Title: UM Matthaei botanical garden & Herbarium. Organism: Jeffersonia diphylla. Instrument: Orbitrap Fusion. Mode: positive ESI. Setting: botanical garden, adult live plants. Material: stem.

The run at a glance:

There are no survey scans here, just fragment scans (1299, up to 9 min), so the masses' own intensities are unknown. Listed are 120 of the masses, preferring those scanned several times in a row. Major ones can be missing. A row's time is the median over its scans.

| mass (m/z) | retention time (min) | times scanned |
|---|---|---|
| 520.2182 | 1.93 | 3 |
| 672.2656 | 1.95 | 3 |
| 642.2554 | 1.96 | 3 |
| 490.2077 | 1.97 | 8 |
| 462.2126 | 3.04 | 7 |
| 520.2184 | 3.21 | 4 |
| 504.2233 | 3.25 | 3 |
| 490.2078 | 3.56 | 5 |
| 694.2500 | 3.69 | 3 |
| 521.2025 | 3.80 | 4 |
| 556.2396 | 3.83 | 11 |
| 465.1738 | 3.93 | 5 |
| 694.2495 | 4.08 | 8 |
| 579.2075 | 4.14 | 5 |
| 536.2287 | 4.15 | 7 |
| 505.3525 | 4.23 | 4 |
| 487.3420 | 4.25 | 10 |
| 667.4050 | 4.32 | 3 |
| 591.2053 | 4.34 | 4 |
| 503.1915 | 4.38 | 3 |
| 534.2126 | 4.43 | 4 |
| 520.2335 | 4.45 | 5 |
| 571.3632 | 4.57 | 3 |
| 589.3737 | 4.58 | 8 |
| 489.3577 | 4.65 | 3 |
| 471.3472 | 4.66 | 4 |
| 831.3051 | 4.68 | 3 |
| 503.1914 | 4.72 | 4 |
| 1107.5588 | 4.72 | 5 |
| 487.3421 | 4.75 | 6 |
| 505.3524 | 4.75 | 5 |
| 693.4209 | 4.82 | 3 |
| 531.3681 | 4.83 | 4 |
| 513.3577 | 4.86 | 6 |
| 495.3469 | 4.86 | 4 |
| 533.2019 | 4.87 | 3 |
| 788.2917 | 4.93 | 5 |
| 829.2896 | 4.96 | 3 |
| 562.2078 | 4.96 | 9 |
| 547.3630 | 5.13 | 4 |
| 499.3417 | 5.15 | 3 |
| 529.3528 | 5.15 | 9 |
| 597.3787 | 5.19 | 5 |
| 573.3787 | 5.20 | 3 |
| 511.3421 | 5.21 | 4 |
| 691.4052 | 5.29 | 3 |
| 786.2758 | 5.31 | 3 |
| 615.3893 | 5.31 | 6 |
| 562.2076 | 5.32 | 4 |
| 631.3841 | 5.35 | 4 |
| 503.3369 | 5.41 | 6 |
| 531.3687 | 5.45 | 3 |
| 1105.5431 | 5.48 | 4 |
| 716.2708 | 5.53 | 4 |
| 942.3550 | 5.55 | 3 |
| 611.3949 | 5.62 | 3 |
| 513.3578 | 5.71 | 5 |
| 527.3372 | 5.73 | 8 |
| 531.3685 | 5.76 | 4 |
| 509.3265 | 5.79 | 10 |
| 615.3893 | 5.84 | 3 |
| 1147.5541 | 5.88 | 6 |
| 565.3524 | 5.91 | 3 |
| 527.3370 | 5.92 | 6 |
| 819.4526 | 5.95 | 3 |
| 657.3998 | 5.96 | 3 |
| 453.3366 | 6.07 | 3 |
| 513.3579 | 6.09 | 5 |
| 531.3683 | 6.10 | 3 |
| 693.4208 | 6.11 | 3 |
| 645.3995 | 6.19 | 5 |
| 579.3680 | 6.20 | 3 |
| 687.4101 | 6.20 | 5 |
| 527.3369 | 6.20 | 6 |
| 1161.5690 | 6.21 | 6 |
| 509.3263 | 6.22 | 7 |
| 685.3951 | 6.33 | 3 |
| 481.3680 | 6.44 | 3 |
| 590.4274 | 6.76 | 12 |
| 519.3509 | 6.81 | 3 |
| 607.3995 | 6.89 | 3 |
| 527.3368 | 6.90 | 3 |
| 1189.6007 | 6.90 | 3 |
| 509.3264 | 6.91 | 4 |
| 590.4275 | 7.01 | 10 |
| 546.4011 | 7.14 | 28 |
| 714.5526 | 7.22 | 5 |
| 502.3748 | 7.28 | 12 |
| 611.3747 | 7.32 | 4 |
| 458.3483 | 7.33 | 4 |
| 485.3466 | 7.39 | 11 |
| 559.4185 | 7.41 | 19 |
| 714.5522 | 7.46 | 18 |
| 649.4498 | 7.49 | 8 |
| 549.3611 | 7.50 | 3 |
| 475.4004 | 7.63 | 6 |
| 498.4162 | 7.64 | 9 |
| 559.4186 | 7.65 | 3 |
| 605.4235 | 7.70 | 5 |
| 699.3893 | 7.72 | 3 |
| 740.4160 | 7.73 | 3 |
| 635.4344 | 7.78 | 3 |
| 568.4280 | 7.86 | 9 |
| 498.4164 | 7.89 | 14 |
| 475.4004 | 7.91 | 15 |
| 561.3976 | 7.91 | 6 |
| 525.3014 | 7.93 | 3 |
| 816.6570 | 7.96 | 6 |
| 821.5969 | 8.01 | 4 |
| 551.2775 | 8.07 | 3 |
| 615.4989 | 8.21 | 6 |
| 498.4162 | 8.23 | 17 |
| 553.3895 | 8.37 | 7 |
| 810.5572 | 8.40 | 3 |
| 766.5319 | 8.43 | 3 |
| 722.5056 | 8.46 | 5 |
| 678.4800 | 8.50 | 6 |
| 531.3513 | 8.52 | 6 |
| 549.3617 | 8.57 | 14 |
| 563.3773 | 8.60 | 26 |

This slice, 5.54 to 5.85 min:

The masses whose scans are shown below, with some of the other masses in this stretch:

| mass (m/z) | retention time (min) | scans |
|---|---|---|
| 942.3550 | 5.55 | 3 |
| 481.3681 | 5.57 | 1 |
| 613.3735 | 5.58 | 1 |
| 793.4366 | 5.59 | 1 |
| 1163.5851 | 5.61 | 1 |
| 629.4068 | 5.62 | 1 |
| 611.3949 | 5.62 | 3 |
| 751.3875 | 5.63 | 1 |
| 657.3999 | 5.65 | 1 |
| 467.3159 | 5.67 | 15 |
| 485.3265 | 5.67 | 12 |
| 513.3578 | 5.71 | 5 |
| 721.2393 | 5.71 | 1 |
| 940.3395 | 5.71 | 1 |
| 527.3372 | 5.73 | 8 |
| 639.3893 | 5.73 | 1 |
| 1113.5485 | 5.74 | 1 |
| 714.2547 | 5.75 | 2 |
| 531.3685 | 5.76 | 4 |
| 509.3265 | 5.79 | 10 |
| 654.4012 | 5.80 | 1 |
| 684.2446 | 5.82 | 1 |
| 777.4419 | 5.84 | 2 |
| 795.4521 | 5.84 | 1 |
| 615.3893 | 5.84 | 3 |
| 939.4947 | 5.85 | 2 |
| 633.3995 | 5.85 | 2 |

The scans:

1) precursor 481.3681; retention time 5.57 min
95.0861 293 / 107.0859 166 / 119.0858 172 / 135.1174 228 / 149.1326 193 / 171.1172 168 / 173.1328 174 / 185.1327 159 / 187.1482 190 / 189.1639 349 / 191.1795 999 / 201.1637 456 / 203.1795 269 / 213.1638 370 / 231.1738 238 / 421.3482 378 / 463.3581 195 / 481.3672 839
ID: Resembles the [M+H-H2O]+ spectrum of 4,5,9,9,13,20,20-heptamethyl-24-oxahexacyclo[17.3.2.0<1,18>.0<4,17>.0<5,14>.0< 8,13>]tetracos-10-yl acetate (CC(=O)OC1CCC2(C)C(CCC3(C)C2CCC2C4C5OCC4(CCC5(C)C)CCC23C)C1(C)C, m/z 467.3884); the precursor differs by +O -H2. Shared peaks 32, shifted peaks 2. That gives C32H49O3+. Most simply CH2 oxidized to a carbonyl, position undetermined. Treat the relationship as a lead only.
Peaks:
- 95.0861 = C7H11+
- 107.0859 = C8H11+
- 119.0858 = C9H11+
- 135.1174 = C10H15+
- 187.1482 = C14H19+
- 191.1795 = C14H23+
- 201.1637 = C15H21+
- 203.1795 = C15H23+
- 213.1638 = C16H21+
- 231.1738 = C16H23O+
- 421.3482 = C30H45O+
- 481.3672 = precursor

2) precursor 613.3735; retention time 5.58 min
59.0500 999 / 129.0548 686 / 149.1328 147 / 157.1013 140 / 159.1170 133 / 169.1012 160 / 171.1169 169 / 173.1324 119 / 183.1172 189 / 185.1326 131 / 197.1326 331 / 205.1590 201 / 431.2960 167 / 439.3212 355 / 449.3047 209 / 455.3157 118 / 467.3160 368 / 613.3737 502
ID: The ion is C36H53O8+. (p = 0.96).
Peaks:
- 59.0500 = C3H7O+
- 129.0548 = C6H9O3+
- 157.1013 = C12H13+
- 169.1012 = C13H13+
- 171.1169 = C13H15+
- 183.1172 = C14H15+
- 185.1326 = C14H17+
- 197.1326 = C15H17+
- 205.1590 = C14H21O+
- 431.2960 = C30H39O2+
- 439.3212 = C29H43O3+
- 449.3047 = C30H41O3+
- 455.3157 = C29H43O4+
- 467.3160 = C30H43O4+
- 613.3737 = precursor

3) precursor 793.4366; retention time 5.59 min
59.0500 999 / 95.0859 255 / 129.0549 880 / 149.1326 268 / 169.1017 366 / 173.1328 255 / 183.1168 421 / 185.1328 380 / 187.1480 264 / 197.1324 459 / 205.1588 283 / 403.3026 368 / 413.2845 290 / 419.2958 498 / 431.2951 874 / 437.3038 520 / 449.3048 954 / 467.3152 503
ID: Tentatively CC1OC(OC2CCC3(C)C(CCC4(C)C3C=CC3=C5CC(C)(C(=O)O)CCC5(CO)C(O)CC34C)C2(C)CO)C(O)C(OC2OC(CO)C(O)C(O)C2O)C1O or a related isomer (C42H66O15, [M+H-H2O]+). (p = 0.50).
Peaks:
- 59.0500 = C3H7O+
- 95.0859 = C7H11+
- 129.0549 = C6H9O3+
- 169.1017 = C13H13+
- 183.1168 = C14H15+
- 185.1328 = C14H17+
- 187.1480 = C14H19+
- 197.1324 = C15H17+
- 205.1588 = C14H21O+
- 413.2845 = C30H37O+
- 419.2958 = C29H39O2+
- 431.2951 = C30H39O2+
- 437.3038 = C29H41O3+
- 449.3048 = C30H41O3+
- 467.3152 = C30H43O4+

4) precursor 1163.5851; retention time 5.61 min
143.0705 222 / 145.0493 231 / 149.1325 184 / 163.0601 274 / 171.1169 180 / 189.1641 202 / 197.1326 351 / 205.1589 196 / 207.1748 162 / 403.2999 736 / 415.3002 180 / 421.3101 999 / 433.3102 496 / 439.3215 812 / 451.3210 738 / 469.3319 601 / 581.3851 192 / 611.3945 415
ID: Ion C56H91O25+, likely [M+H]+ of C56H90O25; structure open. (p = 0.91).
Peaks:
- 143.0705 = C7H11O3+
- 145.0493 = C6H9O4+
- 163.0601 = C6H11O5+
- 171.1169 = C13H15+
- 197.1326 = C15H17+
- 205.1589 = C14H21O+
- 207.1748 = C14H23O+
- 403.2999 = C29H39O+
- 415.3002 = C30H39O+
- 421.3101 = C29H41O2+
- 433.3102 = C30H41O2+
- 439.3215 = C29H43O3+
- 451.3210 = C30H43O3+
- 469.3319 = C30H45O4+

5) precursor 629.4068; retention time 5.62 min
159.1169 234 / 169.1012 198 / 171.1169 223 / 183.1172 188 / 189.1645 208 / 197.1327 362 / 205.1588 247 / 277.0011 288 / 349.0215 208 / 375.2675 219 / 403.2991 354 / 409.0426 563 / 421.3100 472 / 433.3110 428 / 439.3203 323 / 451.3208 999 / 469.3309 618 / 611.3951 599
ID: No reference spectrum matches. Formula candidates: C37H57O8+ 0.76; C36H58N2O5P+ 0.16. If right, neutral C37H56O8, [M+H]+. Assuming C37H57O8+: assigned product ions: 611.3951 C37H55O7+, 469.3309 C30H45O4+, 451.3208 C30H43O3+, 439.3203 C29H43O3+, 433.3110 C30H41O2+, 421.3100 C29H41O2+, 403.2991 C29H39O+, 375.2675 C27H35O+, 205.1588 C14H21O+, 197.1327 C15H17+, 183.1172 C14H15+, 171.1169 C13H15+, 169.1012 C13H13+. Losses from the precursor: H2O to 611.3951.

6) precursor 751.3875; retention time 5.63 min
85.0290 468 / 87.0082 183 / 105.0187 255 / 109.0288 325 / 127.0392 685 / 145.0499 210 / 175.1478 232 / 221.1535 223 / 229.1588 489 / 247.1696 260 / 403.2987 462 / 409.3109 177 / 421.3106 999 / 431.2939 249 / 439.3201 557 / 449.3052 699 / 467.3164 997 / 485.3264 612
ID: Ion C39H59O14+, likely [M+H]+ of C39H58O14; structure open. (p = 0.95).
Peaks:
- 85.0290 = C4H5O2+
- 87.0082 = C3H3O3+
- 105.0187 = C3H5O4+
- 109.0288 = C6H5O2+
- 127.0392 = C6H7O3+
- 145.0499 = C6H9O4+
- 175.1478 = C13H19+
- 221.1535 = C14H21O2+
- 229.1588 = C16H21O+
- 247.1696 = C16H23O2+
- 403.2987 = C29H39O+
- 409.3109 = C28H41O2+
- 421.3106 = C29H41O2+
- 431.2939 = C30H39O2+
- 439.3201 = C29H43O3+
- 449.3052 = C30H41O3+
- 467.3164 = C30H43O4+
- 485.3264 = C30H45O5+
Chance of each structure for C39H58O14 [M+H]+:
- 0.10 CC1(C)CCC2(C(=O)O)CCC3(C)C(=CCC4C5(C)CC(O)C(O)C(C)(C(=O)OC6OC(COC(=O)CC(=O)O)C(O)C(O)C6O)C5CCC43C)C2C1
- 0.90 other

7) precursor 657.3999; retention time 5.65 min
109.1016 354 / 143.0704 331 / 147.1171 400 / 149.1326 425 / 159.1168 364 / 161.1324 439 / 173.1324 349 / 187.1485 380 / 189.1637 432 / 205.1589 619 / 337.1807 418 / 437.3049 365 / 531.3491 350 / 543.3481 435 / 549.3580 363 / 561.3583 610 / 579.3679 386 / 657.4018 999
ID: The ion is C38H57O9+. (p = 0.98).
Peaks:
- 109.1016 = C8H13+
- 143.0704 = C7H11O3+
- 147.1171 = C11H15+
- 161.1324 = C12H17+
- 187.1485 = C14H19+
- 205.1589 = C14H21O+
- 337.1807 = C22H25O3+
- 437.3049 = C29H41O3+
- 531.3491 = C35H47O4+
- 543.3481 = C36H47O4+
- 549.3580 = C35H49O5+
- 561.3583 = C36H49O5+
- 579.3679 = C36H51O6+
- 657.4018 = precursor

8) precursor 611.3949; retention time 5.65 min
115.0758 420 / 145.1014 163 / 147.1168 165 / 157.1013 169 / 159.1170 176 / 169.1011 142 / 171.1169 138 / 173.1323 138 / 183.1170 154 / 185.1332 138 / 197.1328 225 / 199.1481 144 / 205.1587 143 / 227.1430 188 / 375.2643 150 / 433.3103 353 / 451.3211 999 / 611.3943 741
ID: Tentative composition C37H55O7+. (p = 0.88).
Peaks:
- 115.0758 = C6H11O2+
- 145.1014 = C11H13+
- 147.1168 = C11H15+
- 157.1013 = C12H13+
- 169.1011 = C13H13+
- 171.1169 = C13H15+
- 183.1170 = C14H15+
- 185.1332 = C14H17+
- 197.1328 = C15H17+
- 199.1481 = C15H19+
- 205.1587 = C14H21O+
- 227.1430 = C16H19O+
- 433.3103 = C30H41O2+
- 451.3211 = C30H43O3+
- 611.3943 = precursor

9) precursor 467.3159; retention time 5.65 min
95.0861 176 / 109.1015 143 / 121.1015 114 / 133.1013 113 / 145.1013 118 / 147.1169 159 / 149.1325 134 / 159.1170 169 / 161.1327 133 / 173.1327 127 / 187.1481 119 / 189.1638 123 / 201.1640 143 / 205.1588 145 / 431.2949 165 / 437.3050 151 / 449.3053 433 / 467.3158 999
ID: The ion is C30H43O4+. (p = 1.00).
Peaks:
- 95.0861 = C7H11+
- 109.1015 = C8H13+
- 121.1015 = C9H13+
- 133.1013 = C10H13+
- 145.1013 = C11H13+
- 147.1169 = C11H15+
- 161.1327 = C12H17+
- 187.1481 = C14H19+
- 201.1640 = C15H21+
- 205.1588 = C14H21O+
- 431.2949 = C30H39O2+
- 437.3050 = C29H41O3+
- 449.3053 = C30H41O3+
- 467.3158 = precursor

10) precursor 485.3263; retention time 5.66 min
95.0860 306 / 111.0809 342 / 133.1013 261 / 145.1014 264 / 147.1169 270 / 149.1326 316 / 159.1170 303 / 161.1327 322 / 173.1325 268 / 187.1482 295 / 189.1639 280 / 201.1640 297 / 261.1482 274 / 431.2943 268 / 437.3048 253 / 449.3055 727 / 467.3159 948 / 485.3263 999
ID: The ion is C30H45O5+. Possibly formed in the source. (p = 0.99).
Peaks:
- 95.0860 = C7H11+
- 111.0809 = C7H11O+
- 133.1013 = C10H13+
- 145.1014 = C11H13+
- 147.1169 = C11H15+
- 161.1327 = C12H17+
- 187.1482 = C14H19+
- 201.1640 = C15H21+
- 261.1482 = C16H21O3+
- 431.2943 = C30H39O2+
- 437.3048 = C29H41O3+
- 449.3055 = C30H41O3+
- 467.3159 = C30H43O4+
- 485.3263 = precursor

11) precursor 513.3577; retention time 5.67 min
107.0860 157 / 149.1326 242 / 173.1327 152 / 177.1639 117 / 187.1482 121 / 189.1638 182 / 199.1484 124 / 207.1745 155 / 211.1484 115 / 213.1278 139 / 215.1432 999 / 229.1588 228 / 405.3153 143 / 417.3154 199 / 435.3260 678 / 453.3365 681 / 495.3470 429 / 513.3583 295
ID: The ion is C32H49O5+. Possibly formed in the source. (p = 1.00).
Peaks:
- 107.0860 = C8H11+
- 177.1639 = C13H21+
- 187.1482 = C14H19+
- 199.1484 = C15H19+
- 207.1745 = C14H23O+
- 211.1484 = C16H19+
- 213.1278 = C15H17O+
- 215.1432 = C15H19O+
- 229.1588 = C16H21O+
- 405.3153 = C29H41O+
- 417.3154 = C30H41O+
- 435.3260 = C30H43O2+
- 453.3365 = C30H45O3+
- 495.3470 = C32H47O4+
- 513.3583 = precursor

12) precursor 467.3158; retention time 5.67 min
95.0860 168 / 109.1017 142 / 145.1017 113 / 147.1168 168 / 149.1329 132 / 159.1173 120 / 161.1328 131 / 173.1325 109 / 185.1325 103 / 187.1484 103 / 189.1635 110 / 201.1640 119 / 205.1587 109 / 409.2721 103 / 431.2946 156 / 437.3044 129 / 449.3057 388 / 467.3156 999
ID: The ion is C30H43O4+. (p = 1.00).
Peaks:
- 95.0860 = C7H11+
- 109.1017 = C8H13+
- 145.1017 = C11H13+
- 147.1168 = C11H15+
- 161.1328 = C12H17+
- 185.1325 = C14H17+
- 187.1484 = C14H19+
- 201.1640 = C15H21+
- 205.1587 = C14H21O+
- 409.2721 = C27H37O3+
- 431.2946 = C30H39O2+
- 437.3044 = C29H41O3+
- 449.3057 = C30H41O3+
- 467.3156 = precursor

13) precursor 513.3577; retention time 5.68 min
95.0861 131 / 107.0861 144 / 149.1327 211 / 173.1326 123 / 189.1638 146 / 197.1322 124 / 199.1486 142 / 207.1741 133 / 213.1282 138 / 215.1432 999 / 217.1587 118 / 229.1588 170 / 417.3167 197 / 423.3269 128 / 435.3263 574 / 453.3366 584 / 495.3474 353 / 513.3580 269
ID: The ion is C32H49O5+. Possibly formed in the source. (p = 1.00).
Peaks:
- 95.0861 = C7H11+
- 107.0861 = C8H11+
- 197.1322 = C15H17+
- 199.1486 = C15H19+
- 207.1741 = C14H23O+
- 213.1282 = C15H17O+
- 215.1432 = C15H19O+
- 217.1587 = C15H21O+
- 229.1588 = C16H21O+
- 417.3167 = C30H41O+
- 423.3269 = C29H43O2+
- 435.3263 = C30H43O2+
- 453.3366 = C30H45O3+
- 495.3474 = C32H47O4+
- 513.3580 = precursor

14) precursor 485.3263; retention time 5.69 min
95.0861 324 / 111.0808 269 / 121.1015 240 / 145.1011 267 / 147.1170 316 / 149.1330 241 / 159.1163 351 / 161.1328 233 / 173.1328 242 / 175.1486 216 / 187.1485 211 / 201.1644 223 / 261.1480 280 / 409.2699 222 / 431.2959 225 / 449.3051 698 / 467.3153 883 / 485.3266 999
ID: The ion is C30H45O5+. Possibly formed in the source. (p = 1.00).
Peaks:
- 95.0861 = C7H11+
- 111.0808 = C7H11O+
- 121.1015 = C9H13+
- 145.1011 = C11H13+
- 147.1170 = C11H15+
- 161.1328 = C12H17+
- 175.1486 = C13H19+
- 187.1485 = C14H19+
- 201.1644 = C15H21+
- 261.1480 = C16H21O3+
- 431.2959 = C30H39O2+
- 449.3051 = C30H41O3+
- 467.3153 = C30H43O4+
- 485.3266 = precursor

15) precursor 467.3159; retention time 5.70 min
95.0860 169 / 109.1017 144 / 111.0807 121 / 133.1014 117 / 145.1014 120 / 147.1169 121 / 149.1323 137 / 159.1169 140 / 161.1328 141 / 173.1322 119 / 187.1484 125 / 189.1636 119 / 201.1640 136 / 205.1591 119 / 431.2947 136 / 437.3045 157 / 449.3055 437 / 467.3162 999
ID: The ion is C30H43O4+. (p = 1.00).
Peaks:
- 95.0860 = C7H11+
- 109.1017 = C8H13+
- 111.0807 = C7H11O+
- 133.1014 = C10H13+
- 145.1014 = C11H13+
- 147.1169 = C11H15+
- 161.1328 = C12H17+
- 187.1484 = C14H19+
- 201.1640 = C15H21+
- 205.1591 = C14H21O+
- 431.2947 = C30H39O2+
- 437.3045 = C29H41O3+
- 449.3055 = C30H41O3+
- 467.3162 = precursor

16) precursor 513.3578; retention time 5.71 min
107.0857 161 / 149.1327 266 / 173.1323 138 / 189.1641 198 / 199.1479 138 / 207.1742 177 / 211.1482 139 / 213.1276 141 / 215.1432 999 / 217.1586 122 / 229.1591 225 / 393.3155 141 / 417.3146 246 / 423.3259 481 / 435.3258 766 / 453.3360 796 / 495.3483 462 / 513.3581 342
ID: The ion is C32H49O5+. Possibly formed in the source. (p = 1.00).
Peaks:
- 107.0857 = C8H11+
- 199.1479 = C15H19+
- 207.1742 = C14H23O+
- 211.1482 = C16H19+
- 213.1276 = C15H17O+
- 215.1432 = C15H19O+
- 217.1586 = C15H21O+
- 229.1591 = C16H21O+
- 393.3155 = C28H41O+
- 417.3146 = C30H41O+
- 423.3259 = C29H43O2+
- 435.3258 = C30H43O2+
- 453.3360 = C30H45O3+
- 495.3483 = C32H47O4+
- 513.3581 = precursor

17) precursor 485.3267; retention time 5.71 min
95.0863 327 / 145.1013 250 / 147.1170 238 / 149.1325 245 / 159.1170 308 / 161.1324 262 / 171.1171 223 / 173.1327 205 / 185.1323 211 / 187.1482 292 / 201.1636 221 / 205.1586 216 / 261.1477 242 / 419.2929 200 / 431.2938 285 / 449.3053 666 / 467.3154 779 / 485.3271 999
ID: The ion is C30H45O5+. (p = 1.00).
Peaks:
- 95.0863 = C7H11+
- 145.1013 = C11H13+
- 147.1170 = C11H15+
- 161.1324 = C12H17+
- 171.1171 = C13H15+
- 185.1323 = C14H17+
- 187.1482 = C14H19+
- 201.1636 = C15H21+
- 205.1586 = C14H21O+
- 261.1477 = C16H21O3+
- 419.2929 = C29H39O2+
- 431.2938 = C30H39O2+
- 449.3053 = C30H41O3+
- 467.3154 = C30H43O4+
- 485.3271 = precursor

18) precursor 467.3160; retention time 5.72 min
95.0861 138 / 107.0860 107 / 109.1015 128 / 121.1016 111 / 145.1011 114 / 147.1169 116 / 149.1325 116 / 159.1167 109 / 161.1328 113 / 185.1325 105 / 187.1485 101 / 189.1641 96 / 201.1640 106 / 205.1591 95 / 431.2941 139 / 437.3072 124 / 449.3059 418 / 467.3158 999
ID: The ion is C30H43O4+. (p = 1.00).
Peaks:
- 95.0861 = C7H11+
- 107.0860 = C8H11+
- 109.1015 = C8H13+
- 121.1016 = C9H13+
- 145.1011 = C11H13+
- 147.1169 = C11H15+
- 161.1328 = C12H17+
- 185.1325 = C14H17+
- 187.1485 = C14H19+
- 201.1640 = C15H21+
- 205.1591 = C14H21O+
- 431.2941 = C30H39O2+
- 437.3072 = C29H41O3+
- 449.3059 = C30H41O3+
- 467.3158 = precursor

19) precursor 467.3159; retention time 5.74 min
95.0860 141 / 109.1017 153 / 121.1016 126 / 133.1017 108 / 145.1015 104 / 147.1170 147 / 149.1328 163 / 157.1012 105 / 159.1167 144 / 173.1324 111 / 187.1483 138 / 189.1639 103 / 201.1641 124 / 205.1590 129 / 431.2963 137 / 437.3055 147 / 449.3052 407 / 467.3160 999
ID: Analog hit: Asiatic Acid | CC1CCC2(C(=O)O)CCC3(C)C(=CCC4C5(C)CC(O)C(O)C(C)(CO)C5CCC43C)C2C1C | [M+H-H2O]+ | delta -4.0313 | -H4. 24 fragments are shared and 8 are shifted. That gives C30H43O4+. The formula is firmer than the structure.
Peaks:
- 95.0860 = C7H11+
- 109.1017 = C8H13+
- 121.1016 = C9H13+
- 133.1017 = C10H13+
- 145.1015 = C11H13+
- 147.1170 = C11H15+
- 157.1012 = C12H13+
- 187.1483 = C14H19+
- 201.1641 = C15H21+
- 205.1590 = C14H21O+
- 431.2963 = C30H39O2+
- 449.3052 = C30H41O3+
- 467.3160 = precursor

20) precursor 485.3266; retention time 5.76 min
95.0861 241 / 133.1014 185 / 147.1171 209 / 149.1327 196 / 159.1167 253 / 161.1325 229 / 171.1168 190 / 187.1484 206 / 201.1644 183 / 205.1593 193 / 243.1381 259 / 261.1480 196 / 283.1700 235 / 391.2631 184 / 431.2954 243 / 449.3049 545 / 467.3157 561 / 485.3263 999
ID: The ion is C30H45O5+. (p = 1.00).
Peaks:
- 95.0861 = C7H11+
- 133.1014 = C10H13+
- 147.1171 = C11H15+
- 161.1325 = C12H17+
- 171.1168 = C13H15+
- 187.1484 = C14H19+
- 201.1644 = C15H21+
- 205.1593 = C14H21O+
- 243.1381 = C16H19O2+
- 261.1480 = C16H21O3+
- 283.1700 = C19H23O2+
- 391.2631 = C27H35O2+
- 431.2954 = C30H39O2+
- 449.3049 = C30H41O3+
- 467.3157 = C30H43O4+
- 485.3263 = precursor

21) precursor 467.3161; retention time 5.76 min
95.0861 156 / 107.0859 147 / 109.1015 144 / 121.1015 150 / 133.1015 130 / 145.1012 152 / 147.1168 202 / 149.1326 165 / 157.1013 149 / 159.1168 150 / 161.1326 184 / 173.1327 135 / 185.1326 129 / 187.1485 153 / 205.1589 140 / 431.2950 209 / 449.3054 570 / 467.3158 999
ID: The ion is C30H43O4+. (p = 0.99).
Peaks:
- 95.0861 = C7H11+
- 107.0859 = C8H11+
- 109.1015 = C8H13+
- 121.1015 = C9H13+
- 133.1015 = C10H13+
- 145.1012 = C11H13+
- 147.1168 = C11H15+
- 157.1013 = C12H13+
- 161.1326 = C12H17+
- 185.1326 = C14H17+
- 187.1485 = C14H19+
- 205.1589 = C14H21O+
- 431.2950 = C30H39O2+
- 449.3054 = C30H41O3+
- 467.3158 = precursor

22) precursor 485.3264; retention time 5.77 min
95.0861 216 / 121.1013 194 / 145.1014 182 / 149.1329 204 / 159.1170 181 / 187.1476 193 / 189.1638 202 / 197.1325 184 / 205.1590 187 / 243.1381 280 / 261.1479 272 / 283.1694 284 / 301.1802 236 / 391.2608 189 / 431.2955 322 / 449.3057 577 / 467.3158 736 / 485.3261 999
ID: The ion is C30H45O5+. (p = 0.99).
Peaks:
- 95.0861 = C7H11+
- 121.1013 = C9H13+
- 145.1014 = C11H13+
- 187.1476 = C14H19+
- 197.1325 = C15H17+
- 205.1590 = C14H21O+
- 243.1381 = C16H19O2+
- 261.1479 = C16H21O3+
- 283.1694 = C19H23O2+
- 301.1802 = C19H25O3+
- 431.2955 = C30H39O2+
- 449.3057 = C30H41O3+
- 467.3158 = C30H43O4+
- 485.3261 = precursor

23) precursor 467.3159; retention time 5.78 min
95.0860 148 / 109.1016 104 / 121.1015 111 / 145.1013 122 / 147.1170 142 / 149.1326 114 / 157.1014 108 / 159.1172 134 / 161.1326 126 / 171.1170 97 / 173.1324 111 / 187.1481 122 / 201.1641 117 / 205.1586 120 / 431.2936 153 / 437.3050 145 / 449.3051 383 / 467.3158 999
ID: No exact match. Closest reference: Asiatic Acid, CC1CCC2(C(=O)O)CCC3(C)C(=CCC4C5(C)CC(O)C(O)C(C)(CO)C5CCC43C)C2C1C ([M+H-H2O]+ 471.3469), shifted by -4.0313 (-H4). (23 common, 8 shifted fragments) Ion formula C30H43O4+. The formula is firmer than the structure.
Peaks:
- 95.0860 = C7H11+
- 109.1016 = C8H13+
- 121.1015 = C9H13+
- 145.1013 = C11H13+
- 147.1170 = C11H15+
- 157.1014 = C12H13+
- 161.1326 = C12H17+
- 171.1170 = C13H15+
- 187.1481 = C14H19+
- 201.1641 = C15H21+
- 205.1586 = C14H21O+
- 431.2936 = C30H39O2+
- 449.3051 = C30H41O3+
- 467.3158 = precursor

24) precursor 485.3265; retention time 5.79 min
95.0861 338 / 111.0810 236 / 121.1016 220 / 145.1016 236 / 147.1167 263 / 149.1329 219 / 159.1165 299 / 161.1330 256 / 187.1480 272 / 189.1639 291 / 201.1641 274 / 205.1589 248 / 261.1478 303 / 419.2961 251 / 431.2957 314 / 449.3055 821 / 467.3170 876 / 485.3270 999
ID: The ion is C30H45O5+. (p = 1.00).
Peaks:
- 95.0861 = C7H11+
- 111.0810 = C7H11O+
- 121.1016 = C9H13+
- 145.1016 = C11H13+
- 147.1167 = C11H15+
- 161.1330 = C12H17+
- 187.1480 = C14H19+
- 201.1641 = C15H21+
- 205.1589 = C14H21O+
- 261.1478 = C16H21O3+
- 419.2961 = C29H39O2+
- 431.2957 = C30H39O2+
- 449.3055 = C30H41O3+
- 467.3170 = C30H43O4+
- 485.3270 = precursor

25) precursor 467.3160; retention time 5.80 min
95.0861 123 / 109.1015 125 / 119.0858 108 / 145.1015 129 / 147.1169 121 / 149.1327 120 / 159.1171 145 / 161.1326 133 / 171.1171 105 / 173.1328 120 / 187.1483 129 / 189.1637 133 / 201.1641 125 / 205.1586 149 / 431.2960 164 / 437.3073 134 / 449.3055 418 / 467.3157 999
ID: The ion is C30H43O4+. (p = 1.00).
Peaks:
- 95.0861 = C7H11+
- 109.1015 = C8H13+
- 119.0858 = C9H11+
- 145.1015 = C11H13+
- 147.1169 = C11H15+
- 161.1326 = C12H17+
- 171.1171 = C13H15+
- 187.1483 = C14H19+
- 201.1641 = C15H21+
- 205.1586 = C14H21O+
- 431.2960 = C30H39O2+
- 437.3073 = C29H41O3+
- 449.3055 = C30H41O3+
- 467.3157 = precursor

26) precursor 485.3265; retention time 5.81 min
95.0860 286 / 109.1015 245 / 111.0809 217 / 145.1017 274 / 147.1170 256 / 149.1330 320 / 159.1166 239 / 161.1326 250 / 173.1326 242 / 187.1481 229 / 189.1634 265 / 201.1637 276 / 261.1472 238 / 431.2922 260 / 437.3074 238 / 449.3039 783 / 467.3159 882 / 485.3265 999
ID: The ion is C30H45O5+. (p = 1.00).
Peaks:
- 95.0860 = C7H11+
- 109.1015 = C8H13+
- 111.0809 = C7H11O+
- 145.1017 = C11H13+
- 147.1170 = C11H15+
- 161.1326 = C12H17+
- 187.1481 = C14H19+
- 201.1637 = C15H21+
- 437.3074 = C29H41O3+
- 449.3039 = C30H41O3+
- 467.3159 = C30H43O4+
- 485.3265 = precursor

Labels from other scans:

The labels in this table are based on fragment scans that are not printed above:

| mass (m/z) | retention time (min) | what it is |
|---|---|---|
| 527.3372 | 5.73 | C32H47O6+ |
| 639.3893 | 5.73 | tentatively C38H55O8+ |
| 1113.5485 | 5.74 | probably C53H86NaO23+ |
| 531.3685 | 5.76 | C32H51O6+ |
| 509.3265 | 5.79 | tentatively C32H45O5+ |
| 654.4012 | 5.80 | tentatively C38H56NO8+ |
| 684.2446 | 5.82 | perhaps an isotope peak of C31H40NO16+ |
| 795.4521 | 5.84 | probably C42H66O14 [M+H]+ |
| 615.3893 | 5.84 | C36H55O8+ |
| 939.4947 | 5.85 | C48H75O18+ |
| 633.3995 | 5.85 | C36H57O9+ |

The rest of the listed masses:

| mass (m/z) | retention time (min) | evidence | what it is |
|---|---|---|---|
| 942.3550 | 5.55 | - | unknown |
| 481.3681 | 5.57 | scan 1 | C32H49O3+ |
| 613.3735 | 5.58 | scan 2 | C36H53O8+ |
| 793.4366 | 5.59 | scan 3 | tentatively CC1OC(OC2CCC3(C)C(CCC4(C)C3C=CC3=C5CC(C)(C(=O)O)CCC5(CO)C(O)CC34C)C2(C)CO)C(O)C(OC2OC(CO)C(O)C(O)C2O)C1O or an isomer, C42H66O15 [M+H-H2O]+ |
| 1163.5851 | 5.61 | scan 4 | probably C56H90O25 [M+H]+ |
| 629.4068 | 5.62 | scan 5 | unknown |
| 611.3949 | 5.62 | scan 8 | tentatively C37H55O7+ |
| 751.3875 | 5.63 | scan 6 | probably C39H58O14 [M+H]+ |
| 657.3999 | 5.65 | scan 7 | C38H57O9+ |
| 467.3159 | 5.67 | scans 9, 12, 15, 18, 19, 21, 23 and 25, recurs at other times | C30H43O4+ (perhaps background, or a peak's tail) |
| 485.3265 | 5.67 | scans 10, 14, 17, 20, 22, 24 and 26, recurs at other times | C30H45O5+ (perhaps background, or a peak's tail) |
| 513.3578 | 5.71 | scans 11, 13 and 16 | C32H49O5+ |
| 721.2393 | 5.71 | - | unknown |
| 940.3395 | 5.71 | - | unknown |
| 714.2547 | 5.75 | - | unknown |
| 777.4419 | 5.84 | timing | probably [M+H-H2O]+ of the molecule that gives 795.4521 (C42H66O14) |

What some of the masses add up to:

- At 5.84 min, 2 masses probably come from one molecule, C42H66O14: 795.4521 [M+H]+ and 777.4419 [M+H-H2O]+.